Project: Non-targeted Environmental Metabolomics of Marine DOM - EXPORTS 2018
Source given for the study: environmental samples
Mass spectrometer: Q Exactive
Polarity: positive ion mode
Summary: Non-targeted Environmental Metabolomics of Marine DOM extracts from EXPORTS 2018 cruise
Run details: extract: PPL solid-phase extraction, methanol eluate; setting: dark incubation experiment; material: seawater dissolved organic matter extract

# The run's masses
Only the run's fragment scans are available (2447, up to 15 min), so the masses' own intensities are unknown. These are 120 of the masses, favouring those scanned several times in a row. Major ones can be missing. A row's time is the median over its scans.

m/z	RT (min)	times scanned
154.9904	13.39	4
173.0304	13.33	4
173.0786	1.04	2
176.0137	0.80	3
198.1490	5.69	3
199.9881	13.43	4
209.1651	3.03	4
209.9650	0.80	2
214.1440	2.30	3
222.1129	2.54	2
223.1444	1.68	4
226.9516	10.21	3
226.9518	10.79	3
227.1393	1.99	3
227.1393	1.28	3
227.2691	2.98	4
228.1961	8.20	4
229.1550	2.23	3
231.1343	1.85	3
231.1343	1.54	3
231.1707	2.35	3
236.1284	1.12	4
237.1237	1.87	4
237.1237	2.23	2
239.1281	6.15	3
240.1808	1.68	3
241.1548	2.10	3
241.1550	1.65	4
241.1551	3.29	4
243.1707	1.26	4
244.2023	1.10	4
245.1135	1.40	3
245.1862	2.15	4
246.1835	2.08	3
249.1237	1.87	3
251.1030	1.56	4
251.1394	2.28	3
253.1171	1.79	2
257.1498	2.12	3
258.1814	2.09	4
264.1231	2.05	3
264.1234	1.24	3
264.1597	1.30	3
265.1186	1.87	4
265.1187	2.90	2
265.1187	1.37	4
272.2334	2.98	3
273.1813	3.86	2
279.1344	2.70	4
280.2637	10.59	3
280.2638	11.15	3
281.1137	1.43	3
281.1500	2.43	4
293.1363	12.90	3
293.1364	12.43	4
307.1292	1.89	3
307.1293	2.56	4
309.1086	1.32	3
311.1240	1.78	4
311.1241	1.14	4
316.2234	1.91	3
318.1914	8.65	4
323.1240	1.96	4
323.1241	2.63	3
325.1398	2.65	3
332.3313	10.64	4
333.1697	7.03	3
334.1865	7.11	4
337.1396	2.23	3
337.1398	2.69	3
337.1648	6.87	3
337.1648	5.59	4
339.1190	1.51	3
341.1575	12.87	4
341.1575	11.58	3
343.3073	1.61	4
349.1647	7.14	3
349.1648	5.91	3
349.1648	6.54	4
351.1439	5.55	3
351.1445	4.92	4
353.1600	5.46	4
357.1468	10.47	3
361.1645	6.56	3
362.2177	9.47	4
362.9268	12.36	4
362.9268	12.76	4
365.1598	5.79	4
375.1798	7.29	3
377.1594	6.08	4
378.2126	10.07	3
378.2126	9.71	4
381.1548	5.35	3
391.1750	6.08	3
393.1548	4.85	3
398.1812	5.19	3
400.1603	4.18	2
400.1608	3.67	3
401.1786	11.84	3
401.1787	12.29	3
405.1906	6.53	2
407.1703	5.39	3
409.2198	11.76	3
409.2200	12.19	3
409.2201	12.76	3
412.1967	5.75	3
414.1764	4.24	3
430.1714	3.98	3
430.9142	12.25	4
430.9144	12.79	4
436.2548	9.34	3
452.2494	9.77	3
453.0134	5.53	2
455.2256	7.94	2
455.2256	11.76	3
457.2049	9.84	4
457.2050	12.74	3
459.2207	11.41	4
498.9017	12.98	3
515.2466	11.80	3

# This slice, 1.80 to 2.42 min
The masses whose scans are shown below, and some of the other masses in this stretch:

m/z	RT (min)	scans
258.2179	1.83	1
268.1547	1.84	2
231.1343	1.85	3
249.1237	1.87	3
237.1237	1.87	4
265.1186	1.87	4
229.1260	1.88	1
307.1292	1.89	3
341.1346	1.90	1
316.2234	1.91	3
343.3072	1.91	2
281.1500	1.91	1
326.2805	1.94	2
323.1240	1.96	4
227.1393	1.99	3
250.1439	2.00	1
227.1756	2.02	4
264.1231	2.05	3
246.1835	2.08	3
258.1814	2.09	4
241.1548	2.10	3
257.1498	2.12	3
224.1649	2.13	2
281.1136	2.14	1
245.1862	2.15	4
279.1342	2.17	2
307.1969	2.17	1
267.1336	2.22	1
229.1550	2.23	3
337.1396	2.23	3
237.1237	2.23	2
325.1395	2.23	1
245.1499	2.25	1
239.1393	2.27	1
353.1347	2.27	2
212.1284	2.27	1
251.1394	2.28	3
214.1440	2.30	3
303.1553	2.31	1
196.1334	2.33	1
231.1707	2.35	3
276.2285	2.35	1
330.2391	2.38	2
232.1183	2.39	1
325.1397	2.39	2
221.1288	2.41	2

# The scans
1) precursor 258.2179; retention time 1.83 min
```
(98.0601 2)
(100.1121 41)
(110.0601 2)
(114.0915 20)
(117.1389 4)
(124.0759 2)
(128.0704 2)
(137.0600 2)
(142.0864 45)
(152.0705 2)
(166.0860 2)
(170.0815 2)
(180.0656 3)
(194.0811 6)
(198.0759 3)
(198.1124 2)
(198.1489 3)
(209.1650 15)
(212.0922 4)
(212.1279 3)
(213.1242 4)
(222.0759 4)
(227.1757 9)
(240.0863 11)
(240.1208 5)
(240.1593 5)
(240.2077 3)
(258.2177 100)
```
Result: C13H28N3O2+; most likely C13H27N3O2 as [M+H]+. No structure assigned. Estimated probability 0.89.
Peaks:
  98.0601 = C5H8NO+
  100.1121 = C6H14N+
  110.0601 = C6H8NO+
  114.0915 = C6H12NO+
  117.1389 = C6H17N2+
  124.0759 = C7H10NO+
  128.0704 = C6H10NO2+
  137.0600 = C8H9O2+
  142.0864 = C7H12NO2+
  198.1489 = C11H20NO2+ loss of C2H8N2
  209.1650 = C12H21N2O+
  227.1757 = C12H23N2O2+ loss of CH5N
  240.2077 = C13H26N3O+ loss of H2O
  258.2177 = C13H28N3O2+ precursor

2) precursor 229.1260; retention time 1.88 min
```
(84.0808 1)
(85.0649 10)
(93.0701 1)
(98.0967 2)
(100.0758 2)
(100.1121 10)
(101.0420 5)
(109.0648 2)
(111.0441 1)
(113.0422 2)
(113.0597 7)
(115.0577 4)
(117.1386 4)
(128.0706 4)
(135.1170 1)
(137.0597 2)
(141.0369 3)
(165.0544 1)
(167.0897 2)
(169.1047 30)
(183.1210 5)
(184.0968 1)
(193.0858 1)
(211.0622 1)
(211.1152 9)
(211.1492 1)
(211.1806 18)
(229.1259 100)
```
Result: Composition C12H21O2S+; not identified further. This scan alone may not settle the call. Estimated probability 0.97.
Peaks:
  85.0649 = C5H9O+
  93.0701 = C7H9+
  101.0420 = C5H9S+
  109.0648 = C7H9O+
  111.0441 = C6H7O2+
  113.0422 = C6H9S+
  113.0597 = C6H9O2+
  115.0577 = C6H11S+
  135.1170 = C10H15+ loss of C2H6O2S
  137.0597 = C8H9O2+
  141.0369 = C7H9OS+ loss of C5H12O
  167.0897 = C10H15S+ loss of C2H6O2
  169.1047 = C10H17S+ loss of C2H4O2
  183.1210 = C11H19S+ loss of CH2O2
  211.1152 = C12H19OS+ loss of H2O
  229.1259 = C12H21O2S+ precursor

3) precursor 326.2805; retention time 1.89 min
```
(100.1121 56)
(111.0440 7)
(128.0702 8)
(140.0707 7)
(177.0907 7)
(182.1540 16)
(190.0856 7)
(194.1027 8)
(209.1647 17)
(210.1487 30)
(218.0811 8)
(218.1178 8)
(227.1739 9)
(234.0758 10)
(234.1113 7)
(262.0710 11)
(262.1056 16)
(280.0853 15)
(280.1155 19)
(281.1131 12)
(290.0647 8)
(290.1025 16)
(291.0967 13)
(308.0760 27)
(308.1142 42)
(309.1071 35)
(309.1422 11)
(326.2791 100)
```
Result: Composition C18H36N3O2+; not identified further. This ion alone may not settle the call.

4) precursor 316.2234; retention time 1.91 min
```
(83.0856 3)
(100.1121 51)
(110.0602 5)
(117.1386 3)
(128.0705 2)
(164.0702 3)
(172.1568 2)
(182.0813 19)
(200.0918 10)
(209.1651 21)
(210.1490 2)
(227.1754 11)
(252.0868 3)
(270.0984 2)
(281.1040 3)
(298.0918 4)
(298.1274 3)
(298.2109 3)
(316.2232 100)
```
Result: Ion formula probably C15H30N3O4+. Estimated probability 0.73.
Peaks:
  83.0856 = C6H11+
  100.1121 = C6H14N+
  110.0602 = C6H8NO+
  117.1386 = C6H17N2+
  128.0705 = C6H10NO2+
  164.0702 = C9H10NO2+
  200.0918 = C9H14NO4+
  209.1651 = C12H21N2O+
  210.1490 = C12H20NO2+
  227.1754 = C12H23N2O2+ loss of C3H7NO2
  316.2232 = C15H30N3O4+ precursor

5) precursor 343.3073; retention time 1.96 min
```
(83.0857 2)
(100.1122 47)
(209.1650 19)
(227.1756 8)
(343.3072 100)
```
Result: [M+H]+ of C18H38N4O2; best candidate, uncertain: N,N'-bis(6-aminohexyl)hexanediamide, NCCCCCCNC(=O)CCCCC(=O)NCCCCCCN. Estimated probability 0.58.
Peaks:
  83.0857 = C6H11+
  100.1122 = C6H14N+
  227.1756 = C12H23N2O2+
  343.3072 = C18H39N4O2+ precursor
Possible structures for C18H38N4O2 [M+H]+ (probability):
  N,N'-bis(6-aminohexyl)hexanediamide, NCCCCCCNC(=O)CCCCC(=O)NCCCCCCN: 58%
  none of these: 42%

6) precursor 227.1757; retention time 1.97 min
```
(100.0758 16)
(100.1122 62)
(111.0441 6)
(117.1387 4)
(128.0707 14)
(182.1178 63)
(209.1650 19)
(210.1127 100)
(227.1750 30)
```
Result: Composition C12H23N2O2+; not identified further. Estimated probability 0.99.
Peaks:
  100.0758 = C5H10NO+
  100.1122 = C6H14N+
  111.0441 = C6H7O2+
  117.1387 = C6H17N2+
  128.0707 = C6H10NO2+ loss of C6H13N
  182.1178 = C10H16NO2+ loss of C2H7N
  209.1650 = C12H21N2O+ loss of H2O
  227.1750 = C12H23N2O2+ precursor
Possible structures for C12H22N2O2 [M+H]+ (probability):
  1,8-diazacyclotetradecane-2,7-dione, O=C1CCCCC(=O)NCCCCCCN1: 16%
  none of these: 84%

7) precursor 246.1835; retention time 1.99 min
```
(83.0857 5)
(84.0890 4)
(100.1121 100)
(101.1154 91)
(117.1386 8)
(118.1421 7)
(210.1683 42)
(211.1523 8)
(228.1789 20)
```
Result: Low-mass fragments fit 100.1121 C6H14N+.

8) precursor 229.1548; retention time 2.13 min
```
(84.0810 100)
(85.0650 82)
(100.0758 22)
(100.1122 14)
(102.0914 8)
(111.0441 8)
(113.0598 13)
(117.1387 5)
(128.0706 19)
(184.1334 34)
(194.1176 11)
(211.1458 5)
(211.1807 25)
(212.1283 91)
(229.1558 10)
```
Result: Composition C11H21N2O3+; not identified further. Estimated probability 1.00.
Peaks:
  84.0810 = C5H10N+
  85.0650 = C5H9O+
  100.0758 = C5H10NO+
  100.1122 = C6H14N+
  102.0914 = C5H12NO+
  111.0441 = C6H7O2+
  113.0598 = C6H9O2+
  117.1387 = C6H17N2+
  128.0706 = C6H10NO2+
  184.1334 = C10H18NO2+ loss of CH3NO
  194.1176 = C11H16NO2+ loss of H2O + NH3
  212.1283 = C11H18NO3+ loss of NH3
  229.1558 = C11H21N2O3+ precursor

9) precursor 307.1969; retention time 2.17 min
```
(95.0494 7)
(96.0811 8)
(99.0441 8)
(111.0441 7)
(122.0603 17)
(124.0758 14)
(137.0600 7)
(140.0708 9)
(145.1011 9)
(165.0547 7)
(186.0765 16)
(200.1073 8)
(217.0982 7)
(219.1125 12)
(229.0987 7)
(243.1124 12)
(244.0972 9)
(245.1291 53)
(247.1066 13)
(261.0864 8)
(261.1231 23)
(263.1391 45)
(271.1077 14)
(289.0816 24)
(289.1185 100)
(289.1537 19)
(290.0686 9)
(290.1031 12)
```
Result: Low-mass fragments fit 99.0441 C5H7O2+, 96.0811 C6H10N+, 95.0494 C6H7O+.

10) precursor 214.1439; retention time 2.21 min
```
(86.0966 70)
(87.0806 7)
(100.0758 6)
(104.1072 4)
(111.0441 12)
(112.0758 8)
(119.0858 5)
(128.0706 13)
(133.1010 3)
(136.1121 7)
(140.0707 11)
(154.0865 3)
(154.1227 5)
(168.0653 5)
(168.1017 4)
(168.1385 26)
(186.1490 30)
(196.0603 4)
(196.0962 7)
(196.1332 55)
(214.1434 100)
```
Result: Composition C11H20NO3+; not identified further. Estimated probability 1.00.
Peaks:
  86.0966 = C5H12N+
  87.0806 = C5H11O+
  100.0758 = C5H10NO+
  104.1072 = C5H14NO+
  111.0441 = C6H7O2+
  112.0758 = C6H10NO+
  119.0858 = C9H11+
  128.0706 = C6H10NO2+ loss of C5H10O
  133.1010 = C10H13+
  136.1121 = C9H14N+ loss of C2H6O3
  140.0707 = C7H10NO2+ loss of C4H10O
  154.0865 = C8H12NO2+ loss of C3H8O
  154.1227 = C9H16NO+ loss of C2H4O2
  168.1017 = C9H14NO2+ loss of C2H6O
  168.1385 = C10H18NO+ loss of CH2O2
  186.1490 = C10H20NO2+ loss of CO
  196.1332 = C11H18NO2+ loss of H2O
  214.1434 = C11H20NO3+ precursor

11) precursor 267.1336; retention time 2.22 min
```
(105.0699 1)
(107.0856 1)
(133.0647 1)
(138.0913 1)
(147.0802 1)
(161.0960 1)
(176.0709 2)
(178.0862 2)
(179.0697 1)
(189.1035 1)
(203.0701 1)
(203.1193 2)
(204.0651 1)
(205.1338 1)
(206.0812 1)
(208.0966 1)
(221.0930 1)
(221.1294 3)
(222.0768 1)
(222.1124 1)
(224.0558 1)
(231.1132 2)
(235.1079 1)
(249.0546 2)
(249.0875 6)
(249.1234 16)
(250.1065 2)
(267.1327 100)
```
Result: Neutral losses: NH3 to 250.1065, H2O to 249.1234, 2 H2O to 231.1132, C3H9NO2 to 176.0709. Low-mass fragments fit 138.0913 C8H12NO+, 105.0699 C8H9+.

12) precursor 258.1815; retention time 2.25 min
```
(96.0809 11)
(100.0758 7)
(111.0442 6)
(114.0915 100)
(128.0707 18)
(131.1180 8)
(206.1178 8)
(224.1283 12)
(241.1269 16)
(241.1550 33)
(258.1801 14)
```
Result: C12H24N3O3+; most likely C12H23N3O3 as [M+H]+. No structure assigned. Estimated probability 0.95.
Peaks:
  96.0809 = C6H10N+
  100.0758 = C5H10NO+
  111.0442 = C6H7O2+
  114.0915 = C6H12NO+
  128.0707 = C6H10NO2+
  131.1180 = C6H15N2O+
  241.1550 = C12H21N2O3+ loss of NH3
  258.1801 = C12H24N3O3+ precursor
Possible structures for C12H23N3O3 [M+H]+ (probability):
  NC(=O)CCCCCNC(=O)CCCCC(N)=O (in silico): 18%
  none of these: 82%

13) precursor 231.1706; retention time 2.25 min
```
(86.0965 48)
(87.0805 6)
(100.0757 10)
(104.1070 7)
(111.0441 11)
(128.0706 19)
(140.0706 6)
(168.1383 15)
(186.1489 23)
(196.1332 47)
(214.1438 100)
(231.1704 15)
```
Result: C11H23N2O3+; most likely C11H22N2O3 as [M+H]+. No structure assigned. Estimated probability 0.73.
Peaks:
  86.0965 = C5H12N+
  87.0805 = C5H11O+
  100.0757 = C5H10NO+
  104.1070 = C5H14NO+
  111.0441 = C6H7O2+
  128.0706 = C6H10NO2+
  168.1383 = C10H18NO+ loss of CH5NO2
  186.1489 = C10H20NO2+ loss of CH3NO
  196.1332 = C11H18NO2+ loss of H2O + NH3
  214.1438 = C11H20NO3+ loss of NH3
  231.1704 = C11H23N2O3+ precursor
Possible structures for C11H22N2O3 [M+H]+ (probability):
  NC(=O)CCCCC(=O)NCCCCCO (in silico): 14%
  none of these: 86%

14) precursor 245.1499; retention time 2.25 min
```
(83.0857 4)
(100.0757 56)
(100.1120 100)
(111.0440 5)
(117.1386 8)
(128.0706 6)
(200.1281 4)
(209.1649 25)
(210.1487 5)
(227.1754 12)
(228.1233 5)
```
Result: Composition C11H21N2O4+; not identified further. Estimated probability 1.00.
Peaks:
  83.0857 = C6H11+
  100.0757 = C5H10NO+
  100.1120 = C6H14N+
  111.0440 = C6H7O2+
  117.1386 = C6H17N2+
  128.0706 = C6H10NO2+
  200.1281 = C10H18NO3+ loss of CH3NO
  228.1233 = C11H18NO4+ loss of NH3

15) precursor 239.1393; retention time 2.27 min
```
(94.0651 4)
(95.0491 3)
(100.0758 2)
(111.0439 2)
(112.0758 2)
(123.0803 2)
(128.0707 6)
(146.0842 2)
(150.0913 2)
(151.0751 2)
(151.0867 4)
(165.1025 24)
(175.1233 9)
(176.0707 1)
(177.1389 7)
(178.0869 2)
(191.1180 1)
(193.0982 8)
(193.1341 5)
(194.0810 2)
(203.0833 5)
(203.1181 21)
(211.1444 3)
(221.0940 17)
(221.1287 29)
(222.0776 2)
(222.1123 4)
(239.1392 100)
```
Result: Composition C12H19N2O3+; not identified further. Estimated probability 0.99.
Peaks:
  94.0651 = C6H8N+
  95.0491 = C6H7O+
  100.0758 = C5H10NO+
  111.0439 = C6H7O2+
  112.0758 = C6H10NO+
  128.0707 = C6H10NO2+
  150.0913 = C9H12NO+ loss of C3H7NO2
  151.0751 = C9H11O2+ loss of C3H8N2O
  151.0867 = C8H11N2O+ loss of C4H8O2
  165.1025 = C9H13N2O+ loss of C3H6O2
  175.1233 = C11H15N2+ loss of CH2O2 + H2O
  176.0707 = C10H10NO2+
  177.1389 = C11H17N2+ loss of CH2O3
  178.0869 = C10H12NO2+ loss of C2H7NO
  191.1180 = C11H15N2O+ loss of CH4O2
  193.0982 = C10H13N2O2+ loss of C2H6O
  193.1341 = C11H17N2O+ loss of CH2O2
  194.0810 = C10H12NO3+ loss of C2H7N
  203.1181 = C12H15N2O+ loss of 2 H2O
  211.1444 = C11H19N2O2+ loss of CO
  221.1287 = C12H17N2O2+ loss of H2O
  222.1123 = C12H16NO3+ loss of NH3
  239.1392 = C12H19N2O3+ precursor

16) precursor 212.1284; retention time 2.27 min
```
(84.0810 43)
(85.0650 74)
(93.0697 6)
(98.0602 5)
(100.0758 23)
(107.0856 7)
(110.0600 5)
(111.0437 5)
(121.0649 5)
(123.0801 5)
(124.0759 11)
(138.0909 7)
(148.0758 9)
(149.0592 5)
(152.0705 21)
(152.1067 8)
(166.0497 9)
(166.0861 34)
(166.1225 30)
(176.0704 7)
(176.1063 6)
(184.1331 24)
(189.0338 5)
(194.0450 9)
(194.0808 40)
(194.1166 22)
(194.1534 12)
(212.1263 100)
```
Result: Neutral losses: CO to 184.1331, CH2O2 to 166.1225, C2H6O to 166.0861, C2H4O2 to 152.1067. Low-mass fragments fit 166.1225 C10H16NO+, 152.1067 C9H14NO+, 152.0705 C8H10NO2+, 124.0759 C7H10NO+, 121.0649 C8H9O+, 110.0600 C6H8NO+, 107.0856 C8H11+, 100.0758 C5H10NO+, 98.0602 C5H8NO+, 93.0697 C7H9+, 85.0650 C5H9O+, 84.0810 C5H10N+.

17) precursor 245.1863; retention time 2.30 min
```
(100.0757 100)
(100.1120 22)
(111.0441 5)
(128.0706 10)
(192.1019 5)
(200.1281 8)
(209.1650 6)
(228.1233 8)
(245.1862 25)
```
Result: C12H25N2O3+; most likely C12H24N2O3 as [M+H]+. No structure assigned. Estimated probability 0.95.
Peaks:
  100.0757 = C5H10NO+
  100.1120 = C6H14N+
  111.0441 = C6H7O2+
  128.0706 = C6H10NO2+
  200.1281 = C10H18NO3+ loss of C2H7N
  209.1650 = C12H21N2O+ loss of 2 H2O
  245.1862 = C12H25N2O3+ precursor
Possible structures for C12H24N2O3 [M+H]+ (probability):
  6-(6-aminohexylamino)-6-oxohexanoic acid, NCCCCCCNC(=O)CCCCC(=O)O (in silico): 17%
  none of these: 83%

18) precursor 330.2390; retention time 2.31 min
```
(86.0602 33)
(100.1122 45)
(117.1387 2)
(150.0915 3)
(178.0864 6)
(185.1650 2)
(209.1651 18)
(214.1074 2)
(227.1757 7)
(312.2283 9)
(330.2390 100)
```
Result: Composition C16H32N3O4+; not identified further. Estimated probability 0.99.
Peaks:
  86.0602 = C4H8NO+
  100.1122 = C6H14N+
  117.1387 = C6H17N2+
  150.0915 = C9H12NO+
  178.0864 = C10H12NO2+
  185.1650 = C10H21N2O+
  209.1651 = C12H21N2O+
  214.1074 = C10H16NO4+
  227.1757 = C12H23N2O2+
  312.2283 = C16H30N3O3+ loss of H2O
  330.2390 = C16H32N3O4+ precursor

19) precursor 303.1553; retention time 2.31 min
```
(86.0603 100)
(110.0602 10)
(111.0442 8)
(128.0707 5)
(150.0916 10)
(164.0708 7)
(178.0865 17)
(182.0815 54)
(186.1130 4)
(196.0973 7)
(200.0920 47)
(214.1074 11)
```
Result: C13H23N2O6+; most likely C13H22N2O6 as [M+H]+. No structure assigned. Estimated probability 0.96.
Peaks:
  86.0603 = C4H8NO+
  110.0602 = C6H8NO+
  111.0442 = C6H7O2+
  128.0707 = C6H10NO2+
  150.0916 = C9H12NO+
  164.0708 = C9H10NO2+
  178.0865 = C10H12NO2+
  182.0815 = C9H12NO3+
  186.1130 = C9H16NO3+
  196.0973 = C10H14NO3+
  200.0920 = C9H14NO4+
  214.1074 = C10H16NO4+ loss of C3H7NO2
Possible structures for C13H22N2O6 [M+H]+ (probability):
  CC(NC(=O)CCCCC(=O)NCCCC(=O)O)C(=O)O (in silico): 16%
  none of these: 84%

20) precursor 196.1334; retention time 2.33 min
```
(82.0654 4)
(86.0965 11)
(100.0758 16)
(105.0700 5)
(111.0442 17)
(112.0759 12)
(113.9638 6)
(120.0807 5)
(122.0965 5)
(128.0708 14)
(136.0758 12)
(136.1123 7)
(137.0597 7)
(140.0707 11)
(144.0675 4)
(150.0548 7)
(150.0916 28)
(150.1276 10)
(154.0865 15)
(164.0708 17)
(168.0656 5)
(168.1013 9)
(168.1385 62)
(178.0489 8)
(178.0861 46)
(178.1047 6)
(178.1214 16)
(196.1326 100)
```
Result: Composition C11H18NO2+; not identified further. May be an in-source fragment. Estimated probability 0.99.
Peaks:
  82.0654 = C5H8N+
  86.0965 = C5H12N+
  100.0758 = C5H10NO+ loss of C6H8O
  105.0700 = C8H9+ loss of C3H9NO2
  111.0442 = C6H7O2+ loss of C5H11N
  112.0759 = C6H10NO+ loss of C5H8O
  120.0807 = C8H10N+ loss of C3H8O2
  122.0965 = C8H12N+ loss of C3H6O2
  128.0708 = C6H10NO2+ loss of C5H8
  136.0758 = C8H10NO+ loss of C3H8O
  136.1123 = C9H14N+ loss of C2H4O2
  137.0597 = C8H9O2+ loss of C3H9N
  140.0707 = C7H10NO2+ loss of C4H8
  150.0916 = C9H12NO+ loss of C2H6O
  150.1276 = C10H16N+ loss of CH2O2
  154.0865 = C8H12NO2+ loss of C3H6
  168.1013 = C9H14NO2+ loss of C2H4
  168.1385 = C10H18NO+ loss of CO
  196.1326 = C11H18NO2+ precursor

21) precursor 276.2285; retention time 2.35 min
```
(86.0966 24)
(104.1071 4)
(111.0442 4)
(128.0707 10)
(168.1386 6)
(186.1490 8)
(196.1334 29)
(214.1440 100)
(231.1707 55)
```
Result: Formula candidates: C13H30N3O3+, score 0.19. Neutral losses: C2H7N to 231.1707. Low-mass fragments fit 168.1386 C10H18NO+, 86.0966 C5H12N+.

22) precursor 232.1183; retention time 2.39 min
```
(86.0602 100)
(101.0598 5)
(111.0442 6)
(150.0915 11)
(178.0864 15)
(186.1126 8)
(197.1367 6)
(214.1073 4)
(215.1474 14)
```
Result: C10H18NO5+; most likely C10H17NO5 as [M+H]+. No structure assigned. Estimated probability 0.97. Likely class: Carboxylic acids and derivatives.
Peaks:
  86.0602 = C4H8NO+
  101.0598 = C5H9O2+
  111.0442 = C6H7O2+
  150.0915 = C9H12NO+
  178.0864 = C10H12NO2+ loss of 3 H2O
  186.1126 = C9H16NO3+ loss of CH2O2
  214.1073 = C10H16NO4+ loss of H2O
Possible structures for C10H17NO5 [M+H]+ (probability):
  6-(3-carboxypropylamino)-6-oxohexanoic acid, O=C(O)CCCCC(=O)NCCCC(=O)O (in silico): 15%
  none of these: 85%

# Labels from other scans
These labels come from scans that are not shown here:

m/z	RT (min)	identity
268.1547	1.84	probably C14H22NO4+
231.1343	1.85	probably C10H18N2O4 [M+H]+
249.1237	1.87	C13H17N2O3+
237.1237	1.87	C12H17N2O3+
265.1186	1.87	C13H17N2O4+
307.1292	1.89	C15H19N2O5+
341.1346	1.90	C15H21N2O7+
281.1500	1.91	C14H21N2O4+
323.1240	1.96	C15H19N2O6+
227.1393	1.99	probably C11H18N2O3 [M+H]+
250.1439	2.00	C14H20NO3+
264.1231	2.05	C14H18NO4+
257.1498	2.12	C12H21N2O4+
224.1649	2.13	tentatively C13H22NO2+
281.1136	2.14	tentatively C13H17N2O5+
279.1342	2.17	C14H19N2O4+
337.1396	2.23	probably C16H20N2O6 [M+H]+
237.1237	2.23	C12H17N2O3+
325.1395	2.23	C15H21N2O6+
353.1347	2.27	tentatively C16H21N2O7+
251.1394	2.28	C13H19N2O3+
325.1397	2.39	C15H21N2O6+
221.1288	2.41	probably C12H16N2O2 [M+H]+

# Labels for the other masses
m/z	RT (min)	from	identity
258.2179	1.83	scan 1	probably C13H27N3O2 [M+H]+
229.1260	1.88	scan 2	probably C12H21O2S+
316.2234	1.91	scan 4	tentatively C15H30N3O4+
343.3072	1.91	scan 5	tentatively N,N'-bis(6-aminohexyl)hexanediamide, C18H38N4O2 [M+H]+, usually a lab contaminant
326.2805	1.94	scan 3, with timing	probably [M+H-NH3]+ of the molecule that gives 343.3072 (tentatively N,N'-bis(6-aminohexyl)hexanediamide), usually a lab contaminant
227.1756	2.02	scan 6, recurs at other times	C12H23N2O2+ (perhaps background, or a peak's tail)
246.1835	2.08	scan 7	not assigned
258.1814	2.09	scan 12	probably C12H23N3O3 [M+H]+
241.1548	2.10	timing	probably [M+H-NH3]+ of the molecule that gives 258.1814 (C12H23N3O3)
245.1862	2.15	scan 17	probably C12H24N2O3 [M+H]+
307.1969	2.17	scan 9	not assigned
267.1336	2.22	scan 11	not assigned
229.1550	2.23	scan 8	C11H21N2O3+
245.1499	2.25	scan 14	C11H21N2O4+
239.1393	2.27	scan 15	C12H19N2O3+
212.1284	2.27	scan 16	not assigned
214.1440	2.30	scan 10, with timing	probably [M+H-NH3]+ of the molecule that gives 231.1707 (C11H22N2O3)
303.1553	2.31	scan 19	probably C13H22N2O6 [M+H]+
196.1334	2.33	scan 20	C11H18NO2+
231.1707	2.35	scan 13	probably C11H22N2O3 [M+H]+
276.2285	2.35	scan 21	not assigned
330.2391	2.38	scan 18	C16H32N3O4+
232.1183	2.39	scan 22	probably C10H17NO5 [M+H]+

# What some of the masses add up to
- At 1.91 min, 2 masses probably come from one molecule, tentatively N,N'-bis(6-aminohexyl)hexanediamide (C18H38N4O2), usually a lab contaminant: 343.3072 [M+H]+ and 326.2805 [M+H-NH3]+.
- At 2.09 min, 2 masses probably come from one molecule, C12H23N3O3: 258.1814 [M+H]+ and 241.1548 [M+H-NH3]+.
- At 2.35 min, 2 masses probably come from one molecule, C11H22N2O3: 231.1707 [M+H]+ and 214.1440 [M+H-NH3]+.